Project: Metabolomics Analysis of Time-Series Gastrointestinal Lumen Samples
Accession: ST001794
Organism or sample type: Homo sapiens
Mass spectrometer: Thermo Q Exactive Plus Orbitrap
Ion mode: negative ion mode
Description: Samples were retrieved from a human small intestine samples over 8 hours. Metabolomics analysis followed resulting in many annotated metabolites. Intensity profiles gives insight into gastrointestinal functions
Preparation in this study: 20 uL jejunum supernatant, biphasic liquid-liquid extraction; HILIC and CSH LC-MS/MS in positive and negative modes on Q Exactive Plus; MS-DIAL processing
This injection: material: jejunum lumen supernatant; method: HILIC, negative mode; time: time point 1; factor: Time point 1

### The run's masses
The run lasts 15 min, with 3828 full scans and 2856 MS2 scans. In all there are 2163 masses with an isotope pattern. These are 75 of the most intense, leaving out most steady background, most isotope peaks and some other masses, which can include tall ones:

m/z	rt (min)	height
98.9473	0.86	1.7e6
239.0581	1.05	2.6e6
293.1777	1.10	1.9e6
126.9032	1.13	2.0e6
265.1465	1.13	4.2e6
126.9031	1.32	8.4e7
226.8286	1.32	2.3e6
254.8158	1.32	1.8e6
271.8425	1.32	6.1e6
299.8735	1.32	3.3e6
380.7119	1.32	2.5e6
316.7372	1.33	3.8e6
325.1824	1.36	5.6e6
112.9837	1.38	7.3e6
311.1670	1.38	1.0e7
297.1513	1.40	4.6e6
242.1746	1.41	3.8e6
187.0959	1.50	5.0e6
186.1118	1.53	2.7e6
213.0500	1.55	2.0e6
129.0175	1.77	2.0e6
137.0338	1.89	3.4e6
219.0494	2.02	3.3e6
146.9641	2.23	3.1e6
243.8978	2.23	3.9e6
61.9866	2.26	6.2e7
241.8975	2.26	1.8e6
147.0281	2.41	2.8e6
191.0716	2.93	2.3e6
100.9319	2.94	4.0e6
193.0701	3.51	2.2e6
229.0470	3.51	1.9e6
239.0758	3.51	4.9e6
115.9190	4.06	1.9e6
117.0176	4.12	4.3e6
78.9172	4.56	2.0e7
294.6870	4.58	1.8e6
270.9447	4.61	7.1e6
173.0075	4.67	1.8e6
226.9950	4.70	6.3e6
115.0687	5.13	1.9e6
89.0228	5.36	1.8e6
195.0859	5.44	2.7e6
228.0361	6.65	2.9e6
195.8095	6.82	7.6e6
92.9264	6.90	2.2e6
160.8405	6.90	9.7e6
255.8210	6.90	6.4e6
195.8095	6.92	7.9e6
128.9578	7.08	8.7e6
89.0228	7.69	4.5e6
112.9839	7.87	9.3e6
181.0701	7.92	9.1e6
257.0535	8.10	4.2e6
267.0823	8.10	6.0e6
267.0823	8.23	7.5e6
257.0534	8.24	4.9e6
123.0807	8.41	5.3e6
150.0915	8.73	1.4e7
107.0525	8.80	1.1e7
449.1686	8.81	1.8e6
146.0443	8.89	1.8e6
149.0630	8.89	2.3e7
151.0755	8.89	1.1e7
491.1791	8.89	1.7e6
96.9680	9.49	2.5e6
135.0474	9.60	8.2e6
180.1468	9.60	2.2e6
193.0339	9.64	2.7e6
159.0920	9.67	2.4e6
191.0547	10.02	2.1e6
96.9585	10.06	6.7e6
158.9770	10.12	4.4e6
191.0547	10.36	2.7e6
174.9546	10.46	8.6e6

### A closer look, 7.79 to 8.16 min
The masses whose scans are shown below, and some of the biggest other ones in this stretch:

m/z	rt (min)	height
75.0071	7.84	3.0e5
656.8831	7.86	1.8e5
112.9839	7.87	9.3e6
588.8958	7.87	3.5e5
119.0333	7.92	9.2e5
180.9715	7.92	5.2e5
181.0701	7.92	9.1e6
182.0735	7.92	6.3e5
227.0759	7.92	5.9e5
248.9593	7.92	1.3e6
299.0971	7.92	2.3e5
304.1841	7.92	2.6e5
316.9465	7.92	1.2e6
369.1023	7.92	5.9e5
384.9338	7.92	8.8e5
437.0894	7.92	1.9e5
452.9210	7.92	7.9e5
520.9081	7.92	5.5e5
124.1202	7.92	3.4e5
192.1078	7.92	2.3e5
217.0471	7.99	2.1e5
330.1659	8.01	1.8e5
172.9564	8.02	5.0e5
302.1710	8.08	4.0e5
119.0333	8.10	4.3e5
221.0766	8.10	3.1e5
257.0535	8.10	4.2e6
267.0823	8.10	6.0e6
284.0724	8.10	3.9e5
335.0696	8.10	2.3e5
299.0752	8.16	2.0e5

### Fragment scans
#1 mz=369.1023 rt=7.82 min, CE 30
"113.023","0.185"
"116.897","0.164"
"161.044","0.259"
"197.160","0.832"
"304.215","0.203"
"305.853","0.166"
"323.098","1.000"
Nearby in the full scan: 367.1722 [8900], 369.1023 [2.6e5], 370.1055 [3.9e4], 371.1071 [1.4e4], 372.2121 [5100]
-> Best ion formula, uncertain: C13H21O12-.

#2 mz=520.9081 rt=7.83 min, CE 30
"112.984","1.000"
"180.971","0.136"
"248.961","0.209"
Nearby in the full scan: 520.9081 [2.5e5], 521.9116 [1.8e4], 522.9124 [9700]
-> Reads as inorganic or metal-containing ion.

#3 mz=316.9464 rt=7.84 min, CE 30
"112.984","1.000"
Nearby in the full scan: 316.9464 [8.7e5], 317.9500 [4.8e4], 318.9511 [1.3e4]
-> Reads as salt cluster ion (C5HO6F6Na2-).

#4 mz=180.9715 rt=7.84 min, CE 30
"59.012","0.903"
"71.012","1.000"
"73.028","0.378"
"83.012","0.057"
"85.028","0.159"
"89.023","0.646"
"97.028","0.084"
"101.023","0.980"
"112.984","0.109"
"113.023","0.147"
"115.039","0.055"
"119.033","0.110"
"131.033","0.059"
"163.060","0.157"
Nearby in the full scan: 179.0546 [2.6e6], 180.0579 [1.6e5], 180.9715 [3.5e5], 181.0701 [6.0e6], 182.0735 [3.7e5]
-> Ranked ion formulas (unconfirmed): C4H6O4PS- 0.24. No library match. The spectrum may be mixed.

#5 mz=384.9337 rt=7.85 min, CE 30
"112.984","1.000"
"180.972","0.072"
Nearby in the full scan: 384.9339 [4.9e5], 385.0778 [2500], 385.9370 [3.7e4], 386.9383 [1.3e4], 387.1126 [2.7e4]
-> Reads as salt cluster ion (C6O6F9Na2-).

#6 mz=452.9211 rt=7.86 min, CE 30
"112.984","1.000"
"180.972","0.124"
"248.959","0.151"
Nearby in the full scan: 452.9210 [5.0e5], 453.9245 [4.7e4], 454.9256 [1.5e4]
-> Reads as inorganic or metal-containing ion.

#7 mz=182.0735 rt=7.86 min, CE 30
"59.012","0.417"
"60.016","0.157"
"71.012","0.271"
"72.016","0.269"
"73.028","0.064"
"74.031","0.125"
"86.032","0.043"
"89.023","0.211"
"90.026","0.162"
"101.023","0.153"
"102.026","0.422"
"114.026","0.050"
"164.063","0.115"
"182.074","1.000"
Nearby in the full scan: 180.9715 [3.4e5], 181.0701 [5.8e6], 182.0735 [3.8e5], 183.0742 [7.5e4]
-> Best ion formula, uncertain: C6H13O6-. The selected precursor is its M+1 isotope peak.

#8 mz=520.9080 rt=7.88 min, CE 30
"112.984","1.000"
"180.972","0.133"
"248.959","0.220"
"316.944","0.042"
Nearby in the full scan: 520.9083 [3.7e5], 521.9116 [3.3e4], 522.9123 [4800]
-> Reads as inorganic or metal-containing ion.

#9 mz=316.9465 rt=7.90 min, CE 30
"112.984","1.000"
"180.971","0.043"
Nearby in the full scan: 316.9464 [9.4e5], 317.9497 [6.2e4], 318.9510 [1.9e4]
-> Reads as salt cluster ion (C5HO6F6Na2-).

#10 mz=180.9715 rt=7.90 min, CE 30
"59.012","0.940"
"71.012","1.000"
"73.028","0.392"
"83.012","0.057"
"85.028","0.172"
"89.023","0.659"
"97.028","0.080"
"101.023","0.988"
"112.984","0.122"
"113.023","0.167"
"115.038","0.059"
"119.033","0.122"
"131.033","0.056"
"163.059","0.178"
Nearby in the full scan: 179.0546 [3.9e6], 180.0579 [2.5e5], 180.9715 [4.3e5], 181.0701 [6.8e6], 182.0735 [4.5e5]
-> Ranked ion formulas (unconfirmed): C4H6O4PS- 0.20. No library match. The spectrum may be mixed.

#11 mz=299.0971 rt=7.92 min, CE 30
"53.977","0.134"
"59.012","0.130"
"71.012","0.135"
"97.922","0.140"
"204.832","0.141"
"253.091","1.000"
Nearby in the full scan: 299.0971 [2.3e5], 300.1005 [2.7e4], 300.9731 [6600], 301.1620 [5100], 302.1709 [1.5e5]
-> The ion is C10H19O10-. Likely class: Glycerolipids. This scan alone may not settle the call.
Assigned peaks:
59.012 C2H3O2-
253.091 C9H17O8- loss of CH2O2

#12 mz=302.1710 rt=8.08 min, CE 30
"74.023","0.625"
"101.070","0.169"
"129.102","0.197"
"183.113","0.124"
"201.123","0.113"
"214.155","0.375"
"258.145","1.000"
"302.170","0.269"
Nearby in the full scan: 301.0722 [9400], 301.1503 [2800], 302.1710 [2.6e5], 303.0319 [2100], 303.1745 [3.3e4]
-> C13H24N3O5-; most likely C13H25N3O5 as [M-H]-. No structure assigned.
Candidates for C13H25N3O5 [M-H]-, with the chance of each:
Ala-Ile-Thr, CCC(C)C(NC(=O)C(C)N)C(=O)NC(C(=O)O)C(C)O, p=6%
Ala-Leu-Thr, CC(C)CC(NC(=O)C(C)N)C(=O)NC(C(=O)O)C(C)O, p=4%
something else, p=90%
Assigned peaks:
74.023 C2H4NO2-
101.070 C4H9N2O-
129.102 C6H13N2O-
183.113 C9H15N2O2-
201.123 C9H17N2O3-
214.155 C10H20N3O2- loss of C3H4O3
302.170 C13H24N3O5- (precursor)

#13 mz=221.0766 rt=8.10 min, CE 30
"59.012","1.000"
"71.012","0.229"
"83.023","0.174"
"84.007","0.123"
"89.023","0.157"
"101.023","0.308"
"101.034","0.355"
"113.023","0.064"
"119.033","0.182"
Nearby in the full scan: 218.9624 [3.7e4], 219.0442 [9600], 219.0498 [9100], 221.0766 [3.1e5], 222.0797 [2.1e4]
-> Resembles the [M-H]- spectrum of N-acetylglucosamine (CC(O)=NC1C(O)OC(CO)C(O)C1O, m/z 220.0827); the precursor differs by +N -CH. Formula C7H14N2O6, [M-H]-. Treat the relationship as a lead only.
Assigned peaks:
59.012 C2H3O2-
71.012 C3H3O2-
83.023 C3H3N2O-
84.007 C3H2NO2-
89.023 C3H5O3-
101.023 C4H5O3-
101.034 C3H5N2O2-
119.033 C4H7O4-

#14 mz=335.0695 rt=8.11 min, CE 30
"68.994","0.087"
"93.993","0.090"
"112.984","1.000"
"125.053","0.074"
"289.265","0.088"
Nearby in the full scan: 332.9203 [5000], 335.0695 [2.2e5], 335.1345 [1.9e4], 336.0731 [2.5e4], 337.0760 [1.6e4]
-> Appears at about the same time as scan 13, and the two masses fit one molecule, C7H14N2O6, as [M-H]- there and [M+CF3COO]- here. The ion is then C9H14F3N2O8-.
Assigned peaks:
68.994 CF3-
112.984 C2F3O2-

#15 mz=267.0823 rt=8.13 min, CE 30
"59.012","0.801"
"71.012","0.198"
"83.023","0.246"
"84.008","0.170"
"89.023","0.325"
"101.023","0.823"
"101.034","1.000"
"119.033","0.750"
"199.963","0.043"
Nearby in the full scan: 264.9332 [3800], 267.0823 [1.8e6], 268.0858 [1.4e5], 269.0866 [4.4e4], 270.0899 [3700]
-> Appears at about the same time as scan 13, and together they fit one molecule, C7H14N2O6, as [M-H]- there and [M+HCOO]- here. Tentatively 2-(carbamoylamino)-2-deoxy-galactopyranose, NC(=O)NC1C(O)OC(CO)C(O)C1O or a related isomer (C7H14N2O6, [M+HCOO]-). Likely class: Organooxygen compounds.
Candidates for C7H14N2O6 [M+HCOO]-, with the chance of each:
2-(carbamoylamino)-2-deoxy-galactopyranose, NC(=O)NC1C(O)OC(CO)C(O)C1O, p=25%
Antibiotic SF 1933, NC(=O)NC(C=O)C(O)C(O)C(O)CO, p=14%
NC(=O)NC1OC(CO)C(O)C(O)C1O, p=7%
NC(=O)C1(O)OC(CO)C(O)C(O)C1N, p=5%
something else, p=49%
Assigned peaks:
59.012 C2H3O2-
71.012 C3H3O2-
83.023 C3H3N2O-
84.008 C3H2NO2-
89.023 C3H5O3-
101.023 C4H5O3-
101.034 C3H5N2O2-
119.033 C4H7O4-

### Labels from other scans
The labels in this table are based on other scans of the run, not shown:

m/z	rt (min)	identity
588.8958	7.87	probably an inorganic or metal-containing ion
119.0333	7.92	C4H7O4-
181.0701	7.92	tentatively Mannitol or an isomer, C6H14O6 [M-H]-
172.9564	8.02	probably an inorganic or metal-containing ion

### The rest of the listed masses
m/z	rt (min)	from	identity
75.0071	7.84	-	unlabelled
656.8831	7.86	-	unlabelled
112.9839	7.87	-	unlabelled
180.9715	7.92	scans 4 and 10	unlabelled
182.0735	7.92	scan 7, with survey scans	probably an isotope peak of 181.0701
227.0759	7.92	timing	probably [M+HCOO]- of the molecule that gives 181.0701 (tentatively Mannitol or an isomer)
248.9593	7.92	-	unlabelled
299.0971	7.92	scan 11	probably C10H19O10-
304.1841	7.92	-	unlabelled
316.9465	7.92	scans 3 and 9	probably a salt cluster ion
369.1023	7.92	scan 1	tentatively C13H21O12-
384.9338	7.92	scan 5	probably a salt cluster ion
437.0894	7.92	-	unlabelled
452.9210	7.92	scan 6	probably an inorganic or metal-containing ion
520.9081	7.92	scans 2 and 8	probably an inorganic or metal-containing ion
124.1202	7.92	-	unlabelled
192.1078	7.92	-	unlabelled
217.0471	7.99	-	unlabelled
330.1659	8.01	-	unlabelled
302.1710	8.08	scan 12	probably C13H25N3O5 [M-H]-
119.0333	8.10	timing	probably an in-source fragment of the molecule that gives 267.0823 (tentatively 2-(carbamoylamino)-2-deoxy-galactopyranose or an isomer)
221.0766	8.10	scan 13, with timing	probably [M-H]- of the molecule that gives 267.0823 (tentatively 2-(carbamoylamino)-2-deoxy-galactopyranose or an isomer)
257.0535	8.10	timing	probably [M+Cl]- of the molecule that gives 267.0823 (tentatively 2-(carbamoylamino)-2-deoxy-galactopyranose or an isomer)
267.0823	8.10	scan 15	tentatively 2-(carbamoylamino)-2-deoxy-galactopyranose or an isomer, C7H14N2O6 [M+HCOO]-
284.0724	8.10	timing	probably [M+NO3]- of the molecule that gives 267.0823 (tentatively 2-(carbamoylamino)-2-deoxy-galactopyranose or an isomer)
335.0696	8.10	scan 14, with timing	probably C7H14N2O6 [M+CF3COO]-, though it may just be [M+HCOO+HCOONa]- of the molecule that gives 267.0823 (tentatively 2-(carbamoylamino)-2-deoxy-galactopyranose or an isomer)
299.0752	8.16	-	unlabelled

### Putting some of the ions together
- At 7.92 min, 2 masses probably come from one molecule, tentatively Mannitol or an isomer (C6H14O6): 181.0701 [M-H]- and 227.0759 [M+HCOO]-.
- At 8.10 min, 5 masses probably come from one molecule, tentatively 2-(carbamoylamino)-2-deoxy-galactopyranose or an isomer (C7H14N2O6): 267.0823 [M+HCOO]-, 221.0766 [M-H]-, 257.0535 [M+Cl]-, 284.0724 [M+NO3]- and 119.0333 fragment.